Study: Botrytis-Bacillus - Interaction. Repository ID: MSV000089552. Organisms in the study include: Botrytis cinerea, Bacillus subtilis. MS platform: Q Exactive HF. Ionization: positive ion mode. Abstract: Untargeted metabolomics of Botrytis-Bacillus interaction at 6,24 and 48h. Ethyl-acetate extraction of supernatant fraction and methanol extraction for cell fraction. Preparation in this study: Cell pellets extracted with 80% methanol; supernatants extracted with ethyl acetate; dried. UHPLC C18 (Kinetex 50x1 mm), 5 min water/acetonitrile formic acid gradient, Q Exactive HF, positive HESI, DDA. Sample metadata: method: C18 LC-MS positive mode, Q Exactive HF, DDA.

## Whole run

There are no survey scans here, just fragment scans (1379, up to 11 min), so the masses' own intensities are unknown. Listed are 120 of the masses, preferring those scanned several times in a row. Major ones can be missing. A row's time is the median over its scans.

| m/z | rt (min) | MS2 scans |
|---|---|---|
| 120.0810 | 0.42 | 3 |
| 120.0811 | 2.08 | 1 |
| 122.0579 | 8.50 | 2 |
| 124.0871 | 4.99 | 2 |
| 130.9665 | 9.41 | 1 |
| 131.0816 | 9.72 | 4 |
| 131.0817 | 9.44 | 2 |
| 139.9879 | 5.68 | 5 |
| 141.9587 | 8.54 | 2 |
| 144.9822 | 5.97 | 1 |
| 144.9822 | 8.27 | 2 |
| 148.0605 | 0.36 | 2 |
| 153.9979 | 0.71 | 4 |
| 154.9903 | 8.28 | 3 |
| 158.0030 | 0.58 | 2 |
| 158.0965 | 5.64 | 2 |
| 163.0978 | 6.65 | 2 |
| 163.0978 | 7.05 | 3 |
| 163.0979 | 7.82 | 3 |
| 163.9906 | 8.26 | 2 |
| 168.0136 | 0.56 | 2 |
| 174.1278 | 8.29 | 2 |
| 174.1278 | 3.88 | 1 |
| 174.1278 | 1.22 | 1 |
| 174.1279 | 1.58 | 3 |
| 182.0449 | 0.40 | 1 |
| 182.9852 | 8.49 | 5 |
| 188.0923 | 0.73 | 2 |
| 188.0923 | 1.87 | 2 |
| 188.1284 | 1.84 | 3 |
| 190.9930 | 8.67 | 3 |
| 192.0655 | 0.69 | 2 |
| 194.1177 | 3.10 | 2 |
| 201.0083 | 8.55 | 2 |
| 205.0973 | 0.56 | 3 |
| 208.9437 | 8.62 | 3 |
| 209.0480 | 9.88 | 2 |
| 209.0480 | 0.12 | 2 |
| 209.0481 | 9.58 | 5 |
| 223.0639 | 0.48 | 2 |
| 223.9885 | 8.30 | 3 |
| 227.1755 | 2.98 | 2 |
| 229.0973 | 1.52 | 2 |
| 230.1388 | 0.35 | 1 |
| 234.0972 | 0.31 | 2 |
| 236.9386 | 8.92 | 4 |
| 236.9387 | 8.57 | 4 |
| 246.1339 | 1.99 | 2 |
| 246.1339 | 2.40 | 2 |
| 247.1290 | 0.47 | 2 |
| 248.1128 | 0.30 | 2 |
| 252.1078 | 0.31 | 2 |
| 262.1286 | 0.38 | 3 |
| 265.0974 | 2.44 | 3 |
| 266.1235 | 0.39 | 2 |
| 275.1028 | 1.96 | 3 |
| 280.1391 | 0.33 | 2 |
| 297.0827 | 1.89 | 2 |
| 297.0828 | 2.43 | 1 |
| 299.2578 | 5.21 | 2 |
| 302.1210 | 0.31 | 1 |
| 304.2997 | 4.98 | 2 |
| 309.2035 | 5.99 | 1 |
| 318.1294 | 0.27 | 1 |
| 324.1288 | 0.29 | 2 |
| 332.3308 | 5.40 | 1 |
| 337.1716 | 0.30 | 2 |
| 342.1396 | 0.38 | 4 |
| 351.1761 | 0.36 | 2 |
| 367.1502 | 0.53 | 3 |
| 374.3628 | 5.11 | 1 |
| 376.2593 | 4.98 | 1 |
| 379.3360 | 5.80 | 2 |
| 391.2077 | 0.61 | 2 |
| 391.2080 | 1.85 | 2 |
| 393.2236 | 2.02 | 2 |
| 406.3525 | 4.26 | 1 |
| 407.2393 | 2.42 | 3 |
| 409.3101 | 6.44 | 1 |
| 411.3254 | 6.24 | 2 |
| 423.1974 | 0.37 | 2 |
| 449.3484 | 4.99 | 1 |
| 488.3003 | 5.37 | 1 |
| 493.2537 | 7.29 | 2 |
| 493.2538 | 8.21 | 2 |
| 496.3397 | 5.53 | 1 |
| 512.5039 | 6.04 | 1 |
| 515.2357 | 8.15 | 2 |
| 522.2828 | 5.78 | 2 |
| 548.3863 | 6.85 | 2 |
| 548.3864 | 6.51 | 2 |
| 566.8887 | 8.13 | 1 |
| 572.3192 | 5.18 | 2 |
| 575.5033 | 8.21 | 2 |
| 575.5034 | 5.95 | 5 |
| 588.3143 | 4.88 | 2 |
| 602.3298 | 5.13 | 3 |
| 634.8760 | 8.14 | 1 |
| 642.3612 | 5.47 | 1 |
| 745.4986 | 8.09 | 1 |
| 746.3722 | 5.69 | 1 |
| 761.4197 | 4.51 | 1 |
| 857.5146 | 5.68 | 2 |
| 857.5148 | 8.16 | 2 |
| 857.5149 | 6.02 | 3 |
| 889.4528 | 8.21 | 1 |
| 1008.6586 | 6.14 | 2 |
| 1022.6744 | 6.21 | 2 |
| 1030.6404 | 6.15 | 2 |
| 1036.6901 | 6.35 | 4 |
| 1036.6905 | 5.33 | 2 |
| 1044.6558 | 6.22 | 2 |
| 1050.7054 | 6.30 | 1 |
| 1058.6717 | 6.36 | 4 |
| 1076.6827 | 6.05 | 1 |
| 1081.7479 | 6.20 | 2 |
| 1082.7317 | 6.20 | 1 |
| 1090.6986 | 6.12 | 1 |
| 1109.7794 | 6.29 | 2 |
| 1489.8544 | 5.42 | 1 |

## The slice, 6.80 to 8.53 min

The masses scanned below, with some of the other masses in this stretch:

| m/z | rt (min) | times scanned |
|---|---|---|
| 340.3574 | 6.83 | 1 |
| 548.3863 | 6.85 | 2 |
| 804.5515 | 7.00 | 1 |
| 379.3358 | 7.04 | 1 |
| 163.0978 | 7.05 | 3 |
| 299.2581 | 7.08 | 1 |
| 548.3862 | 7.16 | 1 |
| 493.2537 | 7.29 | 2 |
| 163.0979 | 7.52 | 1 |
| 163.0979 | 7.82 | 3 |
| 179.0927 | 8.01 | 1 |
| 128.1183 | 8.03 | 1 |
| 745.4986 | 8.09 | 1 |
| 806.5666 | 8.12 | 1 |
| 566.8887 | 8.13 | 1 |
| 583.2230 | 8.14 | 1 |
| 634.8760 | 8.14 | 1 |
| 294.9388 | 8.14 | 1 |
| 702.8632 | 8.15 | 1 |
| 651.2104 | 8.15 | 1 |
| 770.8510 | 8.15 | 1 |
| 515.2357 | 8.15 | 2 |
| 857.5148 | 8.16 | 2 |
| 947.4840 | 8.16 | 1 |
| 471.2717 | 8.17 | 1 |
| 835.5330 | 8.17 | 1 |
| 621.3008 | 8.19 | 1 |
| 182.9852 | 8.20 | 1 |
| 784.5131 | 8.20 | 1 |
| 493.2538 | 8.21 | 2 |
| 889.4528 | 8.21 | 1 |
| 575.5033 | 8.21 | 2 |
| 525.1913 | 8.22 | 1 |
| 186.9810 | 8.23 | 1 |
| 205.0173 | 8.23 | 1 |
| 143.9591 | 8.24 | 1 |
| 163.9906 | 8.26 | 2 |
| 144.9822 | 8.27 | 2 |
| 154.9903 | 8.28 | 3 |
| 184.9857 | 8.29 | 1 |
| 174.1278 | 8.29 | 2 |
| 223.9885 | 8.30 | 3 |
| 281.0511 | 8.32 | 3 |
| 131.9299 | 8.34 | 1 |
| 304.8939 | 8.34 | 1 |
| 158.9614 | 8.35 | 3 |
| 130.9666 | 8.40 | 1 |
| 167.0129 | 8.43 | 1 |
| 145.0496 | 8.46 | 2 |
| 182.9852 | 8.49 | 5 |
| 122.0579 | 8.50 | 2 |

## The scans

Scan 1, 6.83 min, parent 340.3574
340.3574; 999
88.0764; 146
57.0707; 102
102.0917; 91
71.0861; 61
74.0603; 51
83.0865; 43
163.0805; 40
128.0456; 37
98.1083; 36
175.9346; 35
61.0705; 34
[M+H]+ of C22H45NO; a weak lead is Docosanamide, CCCCCCCCCCCCCCCCCCCCCC(N)=O or something close to it. Confidence 0.60. Likely class: Fatty Acyls.
Fragment ions: 57.0707 C4H9+ | 71.0861 C5H11+ | 74.0603 C3H8NO+ | 83.0865 C6H11+ | 88.0764 C4H10NO+ | 102.0917 C5H12NO+ | 340.3574 C22H46NO+ precursor

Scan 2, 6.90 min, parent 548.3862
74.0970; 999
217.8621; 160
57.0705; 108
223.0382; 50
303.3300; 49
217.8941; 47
By mass alone: 74.0970 C4H12N+, 57.0705 C4H9+. Formula: undetermined. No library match.

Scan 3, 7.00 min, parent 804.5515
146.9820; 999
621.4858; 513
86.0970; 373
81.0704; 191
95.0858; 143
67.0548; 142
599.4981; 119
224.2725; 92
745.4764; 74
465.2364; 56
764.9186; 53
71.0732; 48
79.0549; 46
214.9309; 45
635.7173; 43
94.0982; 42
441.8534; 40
Tentatively the lipid PC 36:4 (C44H80NO8P, [M+Na]+). Confidence 0.58.
Fragment ions: 67.0548 C5H7+ | 79.0549 C6H7+ | 81.0704 C6H9+ | 86.0970 C5H12N+ | 95.0858 C7H11+ | 146.9820 C2H5NaO4P+

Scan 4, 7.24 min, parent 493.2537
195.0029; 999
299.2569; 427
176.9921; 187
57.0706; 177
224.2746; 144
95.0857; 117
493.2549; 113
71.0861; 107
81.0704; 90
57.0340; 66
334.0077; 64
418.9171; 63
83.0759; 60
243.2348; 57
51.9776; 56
Probably LPG 15:0, C21H43O9P, as [M+Na]+. Confidence 0.89.
Fragment ions: 57.0340 C3H5O+ | 57.0706 C4H9+ | 71.0861 C5H11+ | 81.0704 C6H9+ | 95.0857 C7H11+ | 176.9921 C3H7NaO5P+ | 195.0029 C3H9NaO6P+ | 493.2549 C21H43NaO9P+ precursor

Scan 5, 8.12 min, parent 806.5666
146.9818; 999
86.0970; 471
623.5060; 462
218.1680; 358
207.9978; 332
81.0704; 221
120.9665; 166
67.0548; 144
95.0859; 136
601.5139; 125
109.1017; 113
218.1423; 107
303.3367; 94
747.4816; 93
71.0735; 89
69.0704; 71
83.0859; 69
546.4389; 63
Probably PC 36:3, C44H82NO8P, as [M+Na]+. Confidence 0.73.
Fragment ions: 67.0548 C5H7+ | 69.0704 C5H9+ | 81.0704 C6H9+ | 83.0859 C6H11+ | 86.0970 C5H12N+ | 95.0859 C7H11+ | 109.1017 C8H13+ | 146.9818 C2H5NaO4P+ | 207.9978 C3H8NNaO6P+ | 623.5060 C41H67O4+

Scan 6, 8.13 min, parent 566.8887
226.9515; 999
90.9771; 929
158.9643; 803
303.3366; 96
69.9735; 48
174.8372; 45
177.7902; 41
Reads as salt cluster ion. Confidence 0.80.

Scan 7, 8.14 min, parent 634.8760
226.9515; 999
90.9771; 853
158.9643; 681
Reads as salt cluster ion. Confidence 0.80.

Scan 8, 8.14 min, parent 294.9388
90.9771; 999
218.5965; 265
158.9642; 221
Reads as salt cluster ion. Confidence 0.80.

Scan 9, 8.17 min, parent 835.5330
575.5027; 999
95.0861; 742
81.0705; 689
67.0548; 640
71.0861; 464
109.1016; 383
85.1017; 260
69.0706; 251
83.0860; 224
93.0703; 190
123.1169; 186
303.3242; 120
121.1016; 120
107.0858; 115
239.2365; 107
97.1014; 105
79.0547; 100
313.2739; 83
The ion is C43H80O13P+. Confidence 0.96. Likely class: Glycerophospholipids.
Fragment ions: 67.0548 C5H7+ | 69.0706 C5H9+ | 71.0861 C5H11+ | 79.0547 C6H7+ | 81.0705 C6H9+ | 83.0860 C6H11+ | 85.1017 C6H13+ | 93.0703 C7H9+ | 95.0861 C7H11+ | 97.1014 C7H13+ | 107.0858 C8H11+ | 109.1016 C8H13+ | 121.1016 C9H13+ | 123.1169 C9H15+ | 313.2739 C19H37O3+

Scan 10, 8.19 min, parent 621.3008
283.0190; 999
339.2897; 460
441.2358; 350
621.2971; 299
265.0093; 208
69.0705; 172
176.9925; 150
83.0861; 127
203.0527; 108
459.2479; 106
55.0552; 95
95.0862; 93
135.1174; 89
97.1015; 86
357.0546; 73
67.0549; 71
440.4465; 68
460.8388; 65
Likely formula C27H51O12P ([M+Na]+, ion C27H51NaO12P+). Confidence 0.96. Likely class: Glycerophospholipids.
Fragment ions: 55.0552 C4H7+ | 67.0549 C5H7+ | 69.0705 C5H9+ | 83.0861 C6H11+ | 95.0862 C7H11+ | 97.1015 C7H13+ | 135.1174 C10H15+ | 176.9925 C3H7NaO5P+ | 203.0527 C6H12NaO6+ | 265.0093 C6H11NaO8P+ | 283.0190 C6H13NaO9P+ | 339.2897 C21H39O3+ | 621.2971 C27H51NaO12P+ precursor

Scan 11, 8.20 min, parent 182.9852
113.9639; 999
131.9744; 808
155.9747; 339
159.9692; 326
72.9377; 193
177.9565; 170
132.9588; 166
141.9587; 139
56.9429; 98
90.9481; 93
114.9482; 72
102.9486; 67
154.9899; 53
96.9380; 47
Reads as inorganic or metal-containing ion. Confidence 0.80.

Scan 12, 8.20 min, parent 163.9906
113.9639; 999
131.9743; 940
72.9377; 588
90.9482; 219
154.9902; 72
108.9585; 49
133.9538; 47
Reads as inorganic or metal-containing ion. Confidence 0.80.

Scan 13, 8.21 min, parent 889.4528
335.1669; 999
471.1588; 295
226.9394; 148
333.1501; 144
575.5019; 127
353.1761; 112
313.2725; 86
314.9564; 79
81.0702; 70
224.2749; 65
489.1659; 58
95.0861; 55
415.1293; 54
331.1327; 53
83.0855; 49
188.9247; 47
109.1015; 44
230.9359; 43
By mass alone: 95.0861 C7H11+, 81.0702 C6H9+. Formula: undetermined. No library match.

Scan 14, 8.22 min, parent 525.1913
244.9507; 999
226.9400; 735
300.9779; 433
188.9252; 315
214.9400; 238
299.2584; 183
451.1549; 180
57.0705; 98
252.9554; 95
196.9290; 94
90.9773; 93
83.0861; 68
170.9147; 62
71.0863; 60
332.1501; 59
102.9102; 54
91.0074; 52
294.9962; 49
By mass alone: 83.0861 C6H11+, 71.0863 C5H11+, 57.0705 C4H9+. Formula: undetermined. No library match.

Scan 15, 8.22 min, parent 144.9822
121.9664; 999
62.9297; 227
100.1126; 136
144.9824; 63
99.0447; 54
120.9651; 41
Reads as inorganic or metal-containing ion. Confidence 0.80.

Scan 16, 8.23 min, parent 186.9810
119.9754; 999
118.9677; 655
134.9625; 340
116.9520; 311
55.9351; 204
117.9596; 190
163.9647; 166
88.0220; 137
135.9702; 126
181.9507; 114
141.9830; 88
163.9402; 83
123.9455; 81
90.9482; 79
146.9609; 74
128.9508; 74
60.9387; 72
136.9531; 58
Reads as inorganic or metal-containing ion. Confidence 0.80.

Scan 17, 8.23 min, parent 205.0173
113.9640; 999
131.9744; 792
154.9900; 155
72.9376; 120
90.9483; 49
Reads as inorganic or metal-containing ion. Confidence 0.80.

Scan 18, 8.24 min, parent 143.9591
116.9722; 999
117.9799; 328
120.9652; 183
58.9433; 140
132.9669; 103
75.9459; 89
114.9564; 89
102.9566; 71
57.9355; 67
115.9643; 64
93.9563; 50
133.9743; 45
Reads as inorganic or metal-containing ion. Confidence 0.80.

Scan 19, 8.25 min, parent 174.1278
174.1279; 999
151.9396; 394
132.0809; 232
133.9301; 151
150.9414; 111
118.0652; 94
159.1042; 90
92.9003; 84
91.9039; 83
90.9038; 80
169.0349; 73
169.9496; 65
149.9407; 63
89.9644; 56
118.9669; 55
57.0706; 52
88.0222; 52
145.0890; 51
The ion is C12H16N+.

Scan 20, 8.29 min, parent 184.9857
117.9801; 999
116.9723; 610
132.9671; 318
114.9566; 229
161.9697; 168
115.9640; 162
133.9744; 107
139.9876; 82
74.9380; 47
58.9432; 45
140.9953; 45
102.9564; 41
Reads as inorganic or metal-containing ion. Confidence 0.80.

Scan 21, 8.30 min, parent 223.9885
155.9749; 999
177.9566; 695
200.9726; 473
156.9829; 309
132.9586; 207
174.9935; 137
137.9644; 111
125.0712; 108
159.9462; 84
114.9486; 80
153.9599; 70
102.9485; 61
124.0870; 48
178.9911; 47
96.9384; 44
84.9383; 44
Reads as inorganic or metal-containing ion. Confidence 0.80.

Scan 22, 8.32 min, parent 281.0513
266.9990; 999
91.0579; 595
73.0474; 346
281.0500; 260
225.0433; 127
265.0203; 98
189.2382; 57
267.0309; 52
Reads as siloxane background ion. Confidence 0.95.

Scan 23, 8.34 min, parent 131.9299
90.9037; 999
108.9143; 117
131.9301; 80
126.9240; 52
Reads as inorganic or metal-containing ion. Confidence 0.80.

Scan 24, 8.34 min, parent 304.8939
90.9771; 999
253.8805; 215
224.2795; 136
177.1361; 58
Reads as inorganic or metal-containing ion. Confidence 0.65.

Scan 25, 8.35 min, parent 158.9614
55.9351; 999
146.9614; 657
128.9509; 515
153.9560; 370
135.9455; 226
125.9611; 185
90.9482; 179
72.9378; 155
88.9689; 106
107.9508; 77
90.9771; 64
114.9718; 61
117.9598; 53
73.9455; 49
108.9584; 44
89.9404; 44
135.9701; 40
Reads as salt cluster ion. Confidence 0.80.

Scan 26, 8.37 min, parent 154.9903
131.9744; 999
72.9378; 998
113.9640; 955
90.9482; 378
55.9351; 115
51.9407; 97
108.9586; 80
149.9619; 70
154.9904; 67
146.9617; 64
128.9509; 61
Reads as inorganic or metal-containing ion. Confidence 0.80.

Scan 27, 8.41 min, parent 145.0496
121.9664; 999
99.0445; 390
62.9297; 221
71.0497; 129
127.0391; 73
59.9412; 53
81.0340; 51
The ion is C6H9O4+. May be an in-source fragment. Some main peaks are unassigned, so the spectrum may be mixed.

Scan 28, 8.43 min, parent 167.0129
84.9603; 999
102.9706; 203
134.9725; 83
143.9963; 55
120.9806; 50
Reads as inorganic or metal-containing ion. Confidence 0.80.

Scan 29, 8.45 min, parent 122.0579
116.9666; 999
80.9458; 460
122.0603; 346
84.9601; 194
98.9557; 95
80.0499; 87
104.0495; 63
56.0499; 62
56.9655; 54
Reads as inorganic or metal-containing ion. Confidence 0.80.

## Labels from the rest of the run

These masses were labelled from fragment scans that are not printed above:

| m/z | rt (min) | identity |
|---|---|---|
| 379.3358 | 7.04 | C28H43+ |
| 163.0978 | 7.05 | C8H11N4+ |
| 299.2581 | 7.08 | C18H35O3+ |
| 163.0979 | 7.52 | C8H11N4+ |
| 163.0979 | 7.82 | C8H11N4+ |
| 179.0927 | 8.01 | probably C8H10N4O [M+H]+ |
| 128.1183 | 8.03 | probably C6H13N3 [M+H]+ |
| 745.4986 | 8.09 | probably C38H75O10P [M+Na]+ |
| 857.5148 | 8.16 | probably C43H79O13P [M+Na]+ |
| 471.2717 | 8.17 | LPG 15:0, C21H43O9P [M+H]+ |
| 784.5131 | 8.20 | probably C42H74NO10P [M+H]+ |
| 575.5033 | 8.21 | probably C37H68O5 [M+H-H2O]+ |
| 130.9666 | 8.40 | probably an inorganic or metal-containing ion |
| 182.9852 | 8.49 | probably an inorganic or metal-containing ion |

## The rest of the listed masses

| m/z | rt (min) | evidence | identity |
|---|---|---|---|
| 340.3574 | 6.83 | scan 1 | tentatively Docosanamide or an isomer, C22H45NO [M+H]+, usually a lab contaminant |
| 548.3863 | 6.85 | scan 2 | unknown |
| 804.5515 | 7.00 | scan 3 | tentatively PC 36:4, C44H80NO8P [M+Na]+ |
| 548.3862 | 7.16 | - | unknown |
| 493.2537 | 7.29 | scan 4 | likely LPG 15:0, C21H43O9P [M+Na]+ |
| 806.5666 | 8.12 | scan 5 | likely PC 36:3, C44H82NO8P [M+Na]+ |
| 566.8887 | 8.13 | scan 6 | probably a salt cluster ion |
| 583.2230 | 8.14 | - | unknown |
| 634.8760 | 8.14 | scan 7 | probably a salt cluster ion |
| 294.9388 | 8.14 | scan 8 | probably a salt cluster ion |
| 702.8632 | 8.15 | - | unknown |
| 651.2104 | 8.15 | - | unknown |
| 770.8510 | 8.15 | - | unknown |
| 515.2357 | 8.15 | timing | probably [M+2Na-H]+ of the molecule that gives 471.2717 (LPG 15:0) |
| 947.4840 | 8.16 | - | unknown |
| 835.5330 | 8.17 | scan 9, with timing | probably [M+H]+ of the molecule that gives 857.5148 (C43H79O13P) |
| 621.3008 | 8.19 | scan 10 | probably C27H51O12P [M+Na]+ |
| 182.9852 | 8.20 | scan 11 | probably an inorganic or metal-containing ion |
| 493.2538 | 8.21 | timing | probably [M+Na]+ of the molecule that gives 471.2717 (LPG 15:0) |
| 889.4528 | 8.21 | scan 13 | unknown |
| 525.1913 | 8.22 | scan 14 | unknown |
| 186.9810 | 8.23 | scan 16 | probably an inorganic or metal-containing ion |
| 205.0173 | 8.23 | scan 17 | probably an inorganic or metal-containing ion |
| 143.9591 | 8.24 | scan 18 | probably an inorganic or metal-containing ion |
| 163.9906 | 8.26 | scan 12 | probably an inorganic or metal-containing ion |
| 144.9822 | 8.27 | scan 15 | probably an inorganic or metal-containing ion |
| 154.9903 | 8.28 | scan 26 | probably an inorganic or metal-containing ion |
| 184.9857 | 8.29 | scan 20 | probably an inorganic or metal-containing ion |
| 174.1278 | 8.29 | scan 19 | probably C12H16N+ |
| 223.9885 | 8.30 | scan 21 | probably an inorganic or metal-containing ion |
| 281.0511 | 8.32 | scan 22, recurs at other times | probably a siloxane background ion (perhaps background, or a peak's tail) |
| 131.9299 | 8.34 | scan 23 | probably an inorganic or metal-containing ion |
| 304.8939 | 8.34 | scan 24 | probably an inorganic or metal-containing ion |
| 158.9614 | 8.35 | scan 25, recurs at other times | probably a salt cluster ion (perhaps background, or a peak's tail) |
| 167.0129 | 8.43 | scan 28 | probably an inorganic or metal-containing ion |
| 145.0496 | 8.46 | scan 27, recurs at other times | probably C6H9O4+ (the spectrum may be mixed) (perhaps background, or a peak's tail) |
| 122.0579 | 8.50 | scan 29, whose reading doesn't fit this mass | unknown |

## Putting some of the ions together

- At 8.16 min, 2 masses probably come from one molecule, C43H79O13P: 857.5148 [M+Na]+ and 835.5330 [M+H]+.
- At 8.17 min, 3 masses probably come from one molecule, LPG 15:0 (C21H43O9P): 471.2717 [M+H]+, 493.2538 [M+Na]+ and 515.2357 [M+2Na-H]+.